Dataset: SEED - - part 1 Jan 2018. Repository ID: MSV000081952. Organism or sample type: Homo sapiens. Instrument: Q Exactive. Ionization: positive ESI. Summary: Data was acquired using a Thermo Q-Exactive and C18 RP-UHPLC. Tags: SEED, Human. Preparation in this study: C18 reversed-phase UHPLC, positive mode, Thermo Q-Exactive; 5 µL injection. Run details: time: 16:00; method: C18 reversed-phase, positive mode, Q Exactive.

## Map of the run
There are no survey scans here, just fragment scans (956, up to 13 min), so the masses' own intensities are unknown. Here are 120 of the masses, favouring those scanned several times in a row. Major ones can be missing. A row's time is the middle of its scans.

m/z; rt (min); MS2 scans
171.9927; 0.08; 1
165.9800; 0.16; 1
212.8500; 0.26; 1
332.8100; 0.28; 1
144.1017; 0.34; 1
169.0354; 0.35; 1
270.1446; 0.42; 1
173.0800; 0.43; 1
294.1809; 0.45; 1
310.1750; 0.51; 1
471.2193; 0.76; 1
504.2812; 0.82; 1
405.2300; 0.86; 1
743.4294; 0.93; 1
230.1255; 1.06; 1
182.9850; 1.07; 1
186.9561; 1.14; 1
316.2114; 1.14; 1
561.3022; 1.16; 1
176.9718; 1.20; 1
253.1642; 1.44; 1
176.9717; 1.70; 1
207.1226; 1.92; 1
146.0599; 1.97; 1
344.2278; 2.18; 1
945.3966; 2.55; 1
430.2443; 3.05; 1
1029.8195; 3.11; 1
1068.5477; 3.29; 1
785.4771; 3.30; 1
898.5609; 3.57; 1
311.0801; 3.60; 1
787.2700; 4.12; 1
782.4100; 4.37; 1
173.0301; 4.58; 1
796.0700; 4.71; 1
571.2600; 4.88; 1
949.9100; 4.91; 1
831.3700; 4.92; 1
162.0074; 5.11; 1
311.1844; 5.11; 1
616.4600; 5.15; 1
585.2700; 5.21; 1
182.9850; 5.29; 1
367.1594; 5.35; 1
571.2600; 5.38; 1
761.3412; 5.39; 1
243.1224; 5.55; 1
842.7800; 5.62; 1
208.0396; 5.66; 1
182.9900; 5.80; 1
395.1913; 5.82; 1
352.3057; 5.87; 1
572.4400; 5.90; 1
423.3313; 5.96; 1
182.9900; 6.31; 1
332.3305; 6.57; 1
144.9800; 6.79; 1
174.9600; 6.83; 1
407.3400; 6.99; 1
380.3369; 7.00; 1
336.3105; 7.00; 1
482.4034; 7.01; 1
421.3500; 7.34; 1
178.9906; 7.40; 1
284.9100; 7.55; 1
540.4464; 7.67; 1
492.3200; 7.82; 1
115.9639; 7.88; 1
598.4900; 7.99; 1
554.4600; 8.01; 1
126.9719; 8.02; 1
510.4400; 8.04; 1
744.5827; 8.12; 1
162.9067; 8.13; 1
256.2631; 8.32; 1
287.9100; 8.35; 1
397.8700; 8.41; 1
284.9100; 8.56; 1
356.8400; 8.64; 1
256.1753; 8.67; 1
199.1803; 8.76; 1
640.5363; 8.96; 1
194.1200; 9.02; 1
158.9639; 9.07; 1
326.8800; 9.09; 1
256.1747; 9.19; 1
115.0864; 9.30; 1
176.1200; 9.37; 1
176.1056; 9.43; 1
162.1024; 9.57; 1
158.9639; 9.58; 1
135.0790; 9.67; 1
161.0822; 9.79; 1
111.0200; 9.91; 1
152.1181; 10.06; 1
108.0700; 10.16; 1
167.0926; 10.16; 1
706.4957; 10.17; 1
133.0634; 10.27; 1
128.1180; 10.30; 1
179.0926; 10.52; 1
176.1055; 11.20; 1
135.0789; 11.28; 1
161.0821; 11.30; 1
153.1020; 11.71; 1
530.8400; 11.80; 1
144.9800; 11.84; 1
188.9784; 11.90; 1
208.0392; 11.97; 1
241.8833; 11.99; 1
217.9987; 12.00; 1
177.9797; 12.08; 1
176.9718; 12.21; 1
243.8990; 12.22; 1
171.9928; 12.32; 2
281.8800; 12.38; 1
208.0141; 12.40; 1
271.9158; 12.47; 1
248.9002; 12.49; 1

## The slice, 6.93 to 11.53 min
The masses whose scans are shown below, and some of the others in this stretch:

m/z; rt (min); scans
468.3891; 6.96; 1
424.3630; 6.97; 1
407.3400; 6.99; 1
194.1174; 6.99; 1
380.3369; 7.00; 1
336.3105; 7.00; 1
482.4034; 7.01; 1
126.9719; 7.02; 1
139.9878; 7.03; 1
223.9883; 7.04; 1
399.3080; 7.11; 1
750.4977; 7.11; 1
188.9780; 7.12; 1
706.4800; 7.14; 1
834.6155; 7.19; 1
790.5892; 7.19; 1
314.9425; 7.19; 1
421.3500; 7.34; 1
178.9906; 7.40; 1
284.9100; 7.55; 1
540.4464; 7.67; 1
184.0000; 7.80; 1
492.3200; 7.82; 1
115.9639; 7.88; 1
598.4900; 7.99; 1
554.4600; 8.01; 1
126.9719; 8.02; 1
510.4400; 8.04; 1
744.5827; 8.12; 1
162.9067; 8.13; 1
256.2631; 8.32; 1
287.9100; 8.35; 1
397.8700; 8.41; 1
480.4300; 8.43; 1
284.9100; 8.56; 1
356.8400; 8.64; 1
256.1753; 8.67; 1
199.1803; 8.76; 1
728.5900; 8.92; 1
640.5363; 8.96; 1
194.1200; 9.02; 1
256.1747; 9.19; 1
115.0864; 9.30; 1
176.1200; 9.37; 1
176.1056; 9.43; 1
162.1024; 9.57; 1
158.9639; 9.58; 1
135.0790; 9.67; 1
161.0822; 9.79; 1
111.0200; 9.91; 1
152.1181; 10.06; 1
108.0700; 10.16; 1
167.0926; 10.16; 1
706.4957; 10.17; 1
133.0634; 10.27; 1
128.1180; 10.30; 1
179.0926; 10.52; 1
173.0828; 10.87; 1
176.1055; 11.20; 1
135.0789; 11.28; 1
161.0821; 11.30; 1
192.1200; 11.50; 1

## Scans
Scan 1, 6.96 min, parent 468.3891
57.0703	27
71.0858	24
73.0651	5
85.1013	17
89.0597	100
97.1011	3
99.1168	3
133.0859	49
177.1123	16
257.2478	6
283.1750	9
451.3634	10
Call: Tentatively Hexaethylene glycol monododecyl ether, CCCCCCCCCCCCOCCOCCOCCOCCOCCOCCO or a related isomer (C24H50O7, [M+NH4]+). Class: Organooxygen compounds.
Annotated peaks: 451.3634 = C24H51O7+ loss of NH3; 283.1750 = C12H27O7+ loss of C12H27N; 257.2478 = C16H33O2+; 85.1013 = C6H13+; 73.0651 = C4H9O+; 71.0858 = C5H11+; 57.0703 = C4H9+

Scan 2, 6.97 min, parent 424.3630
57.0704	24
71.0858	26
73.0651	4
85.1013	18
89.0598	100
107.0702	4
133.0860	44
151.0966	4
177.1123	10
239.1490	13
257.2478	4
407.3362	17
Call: Tentatively Laureth-5, CCCCCCCCCCCCOCCOCCOCCOCCOCCO or a related isomer (C22H46O6, [M+NH4]+). Class: Organooxygen compounds.
Annotated peaks: 407.3362 = C22H47O6+ loss of NH3; 239.1490 = C10H23O6+ loss of C12H27N; 85.1013 = C6H13+; 71.0858 = C5H11+; 57.0704 = C4H9+

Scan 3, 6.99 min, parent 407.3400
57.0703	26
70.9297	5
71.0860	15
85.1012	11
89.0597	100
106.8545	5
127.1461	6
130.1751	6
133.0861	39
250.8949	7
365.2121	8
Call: Small ions: 133.0861 C6H13O3+, 89.0597 C4H9O2+, 85.1012 C6H13+, 71.0860 C5H11+, 57.0703 C4H9+. Commonly read as 133.0861 (polyethylene glycol unit), 89.0597 (polyethylene glycol unit), though other structures fit. Formula: undetermined. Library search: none.

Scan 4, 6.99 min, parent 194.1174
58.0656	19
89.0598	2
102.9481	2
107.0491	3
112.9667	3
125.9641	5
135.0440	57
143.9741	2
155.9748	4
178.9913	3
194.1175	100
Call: Ion formula C11H16NO2+; adduct and structure open. This scan alone may not settle the call.
Annotated peaks: 194.1175 = precursor; 135.0440 = C8H7O2+ loss of C3H9N; 107.0491 = C7H7O+ loss of C4H9NO; 58.0656 = C3H8N+ loss of C8H8O2

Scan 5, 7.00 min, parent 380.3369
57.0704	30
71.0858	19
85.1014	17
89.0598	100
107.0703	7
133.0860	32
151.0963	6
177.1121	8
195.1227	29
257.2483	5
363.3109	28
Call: [M+NH4]+ of C20H42O5; probably 3,6,9,12-Tetraoxatetracosan-1-ol, CCCCCCCCCCCCOCCOCCOCCOCCO or a near isomer. Class: Organooxygen compounds.
Annotated peaks: 363.3109 = C20H43O5+ loss of NH3; 195.1227 = C8H19O5+ loss of C12H27N; 151.0963 = C6H15O4+; 107.0703 = C4H11O3+; 85.1014 = C6H13+; 71.0858 = C5H11+; 57.0704 = C4H9+

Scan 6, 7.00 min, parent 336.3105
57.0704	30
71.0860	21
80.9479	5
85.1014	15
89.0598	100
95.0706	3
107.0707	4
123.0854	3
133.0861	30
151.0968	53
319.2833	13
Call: [M+NH4]+ of C18H38O4; probably Triethylene Glycol Monododecyl Ether, CCCCCCCCCCCCOCCOCCOCCO or a near isomer. Class: Organooxygen compounds.
Annotated peaks: 319.2833 = C18H39O4+ loss of NH3; 151.0968 = C6H15O4+ loss of C12H27N; 85.1014 = C6H13+; 71.0860 = C5H11+; 57.0704 = C4H9+

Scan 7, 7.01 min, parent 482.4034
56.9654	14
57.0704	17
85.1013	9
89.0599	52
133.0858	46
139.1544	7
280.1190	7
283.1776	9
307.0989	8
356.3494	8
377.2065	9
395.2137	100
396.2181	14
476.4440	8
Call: Best ion formula, uncertain: C25H56NO7+. This scan alone may not settle the call. Some main peaks are unassigned, so the spectrum may be mixed.

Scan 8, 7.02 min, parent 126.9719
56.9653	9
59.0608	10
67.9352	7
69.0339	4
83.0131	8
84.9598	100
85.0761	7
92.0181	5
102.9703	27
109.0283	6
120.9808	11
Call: Reads as inorganic or metal-containing ion.

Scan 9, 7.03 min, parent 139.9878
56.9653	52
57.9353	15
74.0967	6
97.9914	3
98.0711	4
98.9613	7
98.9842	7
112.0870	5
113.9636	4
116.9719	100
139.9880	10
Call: Reads as inorganic or metal-containing ion.

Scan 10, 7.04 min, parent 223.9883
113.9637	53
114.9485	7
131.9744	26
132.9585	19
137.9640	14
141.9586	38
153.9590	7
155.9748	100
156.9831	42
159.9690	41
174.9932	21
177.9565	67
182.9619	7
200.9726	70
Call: Reads as inorganic or metal-containing ion.

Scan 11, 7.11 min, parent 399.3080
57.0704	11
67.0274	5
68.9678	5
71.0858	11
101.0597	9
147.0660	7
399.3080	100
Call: Best ion formula, uncertain: C21H44NaO5+. Another ion of the same compound would help confirm this.
Annotated peaks: 399.3080 = precursor; 147.0660 = C6H11O4+; 101.0597 = C5H9O2+; 71.0858 = C5H11+; 57.0704 = C4H9+

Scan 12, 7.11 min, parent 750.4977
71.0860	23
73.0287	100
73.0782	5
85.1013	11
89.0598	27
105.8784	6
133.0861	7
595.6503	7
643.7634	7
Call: Ion C38H72NO13+, likely [M+NH4]+ of C38H68O13; structure open. Class: Phenol ethers.
Ranked candidates for C38H68O13 [M+NH4]+: CCCCCCCCCc1ccc(OCCOCCOCCOCCOCCOCCOCCOCCOCCOCCOCCC(=O)O)cc1, p=13%; CCCCCCCCCc1ccc(OCCOCCOCCOCCOCCOCCOCCOCCOCCOCCOCC(=O)OC)cc1, p=10%; CCCCCCCCCc1ccc(OCCOCCOCCOCCOCCOCCOCCOCCOCCOCCOCCOC=O)cc1 (in silico), p=10%; other, p=67%
Annotated peaks: 133.0861 = C6H13O3+; 89.0598 = C4H9O2+; 85.1013 = C6H13+; 73.0287 = C3H5O2+; 71.0860 = C5H11+

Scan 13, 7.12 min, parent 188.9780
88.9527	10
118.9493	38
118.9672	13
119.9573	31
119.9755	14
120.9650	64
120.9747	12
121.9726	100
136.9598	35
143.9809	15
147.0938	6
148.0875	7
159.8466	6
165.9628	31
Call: Reads as inorganic or metal-containing ion.

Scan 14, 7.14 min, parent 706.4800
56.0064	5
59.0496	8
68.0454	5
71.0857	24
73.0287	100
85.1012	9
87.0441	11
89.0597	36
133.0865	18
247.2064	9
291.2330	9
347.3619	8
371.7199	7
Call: Small ions: 133.0865 C6H13O3+, 89.0597 C4H9O2+, 87.0441 C4H7O2+, 85.1012 C6H13+, 73.0287 C3H5O2+, 71.0857 C5H11+, 59.0496 C3H7O+. Commonly read as 133.0865 (polyethylene glycol unit), 89.0597 (polyethylene glycol unit), though other structures fit. Formula: undetermined. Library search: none.

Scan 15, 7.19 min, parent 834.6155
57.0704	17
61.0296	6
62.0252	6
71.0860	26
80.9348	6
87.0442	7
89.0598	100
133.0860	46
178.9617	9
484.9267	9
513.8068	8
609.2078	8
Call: Tentatively CCCCCCCCCCCCCOCCOCCOCCOCCOCCOCCOCCOCCOCCOCCOCCOCCOCCOCCO or a related isomer (C41H84O15, [M+NH4]+). Class: Organooxygen compounds.
Annotated peaks: 133.0860 = C6H13O3+; 89.0598 = C4H9O2+; 87.0442 = C4H7O2+; 71.0860 = C5H11+; 57.0704 = C4H9+

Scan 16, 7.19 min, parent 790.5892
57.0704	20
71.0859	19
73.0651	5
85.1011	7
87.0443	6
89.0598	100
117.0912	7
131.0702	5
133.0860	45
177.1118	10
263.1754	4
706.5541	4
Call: Ion C39H84NO14+, likely [M+NH4]+ of C39H80O14; structure open. Class: Organooxygen compounds.
Ranked candidates for C39H80O14 [M+NH4]+: CCCCCCCCCCCCCOCCOCCOCCOCCOCCOCCOCCOCCOCCOCCOCCOCCOCCO, p=26%; CC(C)CCCCCCCCCCOCCOCCOCCOCCOCCOCCOCCOCCOCCOCCOCCOCCOCCO, p=5%; other, p=69%
Annotated peaks: 177.1118 = C8H17O4+; 133.0860 = C6H13O3+; 131.0702 = C6H11O3+; 117.0912 = C6H13O2+; 89.0598 = C4H9O2+; 87.0443 = C4H7O2+; 85.1011 = C6H13+; 73.0651 = C4H9O+; 71.0859 = C5H11+; 57.0704 = C4H9+

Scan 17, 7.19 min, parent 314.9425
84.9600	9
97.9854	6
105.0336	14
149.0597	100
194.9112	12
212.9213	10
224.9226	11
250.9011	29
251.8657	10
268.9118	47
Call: Reads as inorganic or metal-containing ion.

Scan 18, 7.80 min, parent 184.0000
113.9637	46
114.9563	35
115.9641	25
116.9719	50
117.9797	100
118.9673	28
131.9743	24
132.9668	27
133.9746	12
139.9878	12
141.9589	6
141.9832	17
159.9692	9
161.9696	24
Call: Reads as inorganic or metal-containing ion.

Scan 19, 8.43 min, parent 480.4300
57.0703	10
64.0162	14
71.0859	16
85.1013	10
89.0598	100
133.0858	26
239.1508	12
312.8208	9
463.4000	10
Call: Small ions: 89.0598 C4H9O2+, 85.1013 C6H13+, 71.0859 C5H11+, 57.0703 C4H9+. Commonly read as 89.0598 (polyethylene glycol unit), though other structures fit. Formula: undetermined. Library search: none.

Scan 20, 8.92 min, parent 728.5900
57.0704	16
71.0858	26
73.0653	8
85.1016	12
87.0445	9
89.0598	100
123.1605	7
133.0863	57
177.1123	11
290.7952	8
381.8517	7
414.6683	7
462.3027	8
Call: Tentatively CCCCCCCCCCCCCCCCCCOCCOCCOCCOCCOCCOCCOCCOCCOCCOCCO or a related isomer (C38H78O11, [M+NH4]+). Class: Organooxygen compounds.
Annotated peaks: 87.0445 = C4H7O2+; 85.1016 = C6H13+; 73.0653 = C4H9O+; 71.0858 = C5H11+; 57.0704 = C4H9+

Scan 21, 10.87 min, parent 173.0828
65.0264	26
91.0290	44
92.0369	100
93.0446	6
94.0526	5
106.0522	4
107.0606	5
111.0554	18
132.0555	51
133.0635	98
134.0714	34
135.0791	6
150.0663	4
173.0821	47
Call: Best ion formula, uncertain: C9H9N4+. This spectrum alone may not be enough to confirm it.
Annotated peaks: 173.0821 = precursor; 134.0714 = C7H8N3+ loss of C2HN; 133.0635 = C7H7N3+•; 132.0555 = C7H6N3+ loss of C2H3N; 107.0606 = C6H7N2+ loss of C3H2N2; 93.0446 = C5H5N2+ loss of C4H4N2; 92.0369 = C5H4N2+•; 91.0290 = C5H3N2+ loss of C4H6N2; 65.0264 = C4H3N+•

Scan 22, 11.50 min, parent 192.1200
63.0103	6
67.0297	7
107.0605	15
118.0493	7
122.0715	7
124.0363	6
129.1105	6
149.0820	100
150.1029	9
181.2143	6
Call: Small ions: 118.0493 C4H8NO3+. Formula: undetermined. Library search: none.

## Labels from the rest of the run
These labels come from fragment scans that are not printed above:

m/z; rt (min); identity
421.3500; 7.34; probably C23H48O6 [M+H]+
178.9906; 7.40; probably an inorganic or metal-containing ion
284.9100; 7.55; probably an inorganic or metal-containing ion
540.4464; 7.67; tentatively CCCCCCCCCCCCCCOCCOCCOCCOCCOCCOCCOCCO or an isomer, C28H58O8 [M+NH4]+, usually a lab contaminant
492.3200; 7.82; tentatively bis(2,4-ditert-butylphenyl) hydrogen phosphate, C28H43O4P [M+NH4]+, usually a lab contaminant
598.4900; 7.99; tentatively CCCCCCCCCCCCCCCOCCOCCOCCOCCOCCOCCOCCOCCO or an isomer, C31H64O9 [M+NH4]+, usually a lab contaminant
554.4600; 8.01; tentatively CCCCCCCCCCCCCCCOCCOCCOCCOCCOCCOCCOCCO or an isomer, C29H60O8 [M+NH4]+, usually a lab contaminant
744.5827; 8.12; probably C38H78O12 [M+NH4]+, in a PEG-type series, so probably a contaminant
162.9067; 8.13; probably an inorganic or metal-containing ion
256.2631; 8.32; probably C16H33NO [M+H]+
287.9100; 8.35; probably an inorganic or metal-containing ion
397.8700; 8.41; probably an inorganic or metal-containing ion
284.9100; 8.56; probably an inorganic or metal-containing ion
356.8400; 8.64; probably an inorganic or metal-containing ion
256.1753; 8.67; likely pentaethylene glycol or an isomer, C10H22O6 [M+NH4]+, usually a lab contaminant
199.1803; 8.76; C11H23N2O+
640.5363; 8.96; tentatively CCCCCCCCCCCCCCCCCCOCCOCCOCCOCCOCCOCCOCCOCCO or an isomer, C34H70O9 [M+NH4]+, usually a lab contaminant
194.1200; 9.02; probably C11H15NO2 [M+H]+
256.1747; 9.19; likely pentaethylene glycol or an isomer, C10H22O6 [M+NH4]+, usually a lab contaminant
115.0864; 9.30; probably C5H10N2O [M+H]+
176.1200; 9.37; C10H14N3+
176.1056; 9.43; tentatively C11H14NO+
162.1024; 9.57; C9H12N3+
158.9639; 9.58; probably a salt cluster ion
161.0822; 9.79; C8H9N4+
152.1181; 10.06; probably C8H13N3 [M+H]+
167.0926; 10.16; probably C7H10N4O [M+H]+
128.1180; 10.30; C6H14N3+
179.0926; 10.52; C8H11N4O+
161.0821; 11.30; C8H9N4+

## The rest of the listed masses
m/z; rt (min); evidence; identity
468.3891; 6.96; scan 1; tentatively Hexaethylene glycol monododecyl ether or an isomer, C24H50O7 [M+NH4]+, usually a lab contaminant
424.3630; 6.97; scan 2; tentatively Laureth-5 or an isomer, C22H46O6 [M+NH4]+, usually a lab contaminant
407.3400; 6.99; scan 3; no label
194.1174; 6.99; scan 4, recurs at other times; probably C11H16NO2+ (perhaps background, or a peak's tail)
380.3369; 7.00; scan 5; likely 3,6,9,12-Tetraoxatetracosan-1-ol or an isomer, C20H42O5 [M+NH4]+, usually a lab contaminant
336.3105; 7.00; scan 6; likely Triethylene Glycol Monododecyl Ether or an isomer, C18H38O4 [M+NH4]+, usually a lab contaminant
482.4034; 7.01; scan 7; tentatively C25H56NO7+ (the spectrum may be mixed)
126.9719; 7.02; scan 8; probably an inorganic or metal-containing ion
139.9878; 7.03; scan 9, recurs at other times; probably an inorganic or metal-containing ion (perhaps background, or a peak's tail)
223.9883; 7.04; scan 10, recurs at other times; probably an inorganic or metal-containing ion (perhaps background, or a peak's tail)
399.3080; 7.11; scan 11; tentatively C21H44NaO5+
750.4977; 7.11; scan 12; probably C38H68O13 [M+NH4]+
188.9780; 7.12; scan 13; probably an inorganic or metal-containing ion
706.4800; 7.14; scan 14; no label
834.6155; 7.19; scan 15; tentatively CCCCCCCCCCCCCOCCOCCOCCOCCOCCOCCOCCOCCOCCOCCOCCOCCOCCOCCO or an isomer, C41H84O15 [M+NH4]+, usually a lab contaminant
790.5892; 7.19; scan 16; probably C39H80O14 [M+NH4]+
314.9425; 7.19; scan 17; probably an inorganic or metal-containing ion
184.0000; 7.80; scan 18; probably an inorganic or metal-containing ion
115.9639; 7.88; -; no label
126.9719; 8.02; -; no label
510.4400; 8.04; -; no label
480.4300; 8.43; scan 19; no label
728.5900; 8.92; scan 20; tentatively CCCCCCCCCCCCCCCCCCOCCOCCOCCOCCOCCOCCOCCOCCOCCOCCO or an isomer, C38H78O11 [M+NH4]+, usually a lab contaminant
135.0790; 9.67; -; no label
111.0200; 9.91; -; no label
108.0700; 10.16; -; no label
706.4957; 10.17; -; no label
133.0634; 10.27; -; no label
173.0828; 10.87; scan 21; tentatively C9H9N4+
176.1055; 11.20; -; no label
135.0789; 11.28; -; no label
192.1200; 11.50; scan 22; no label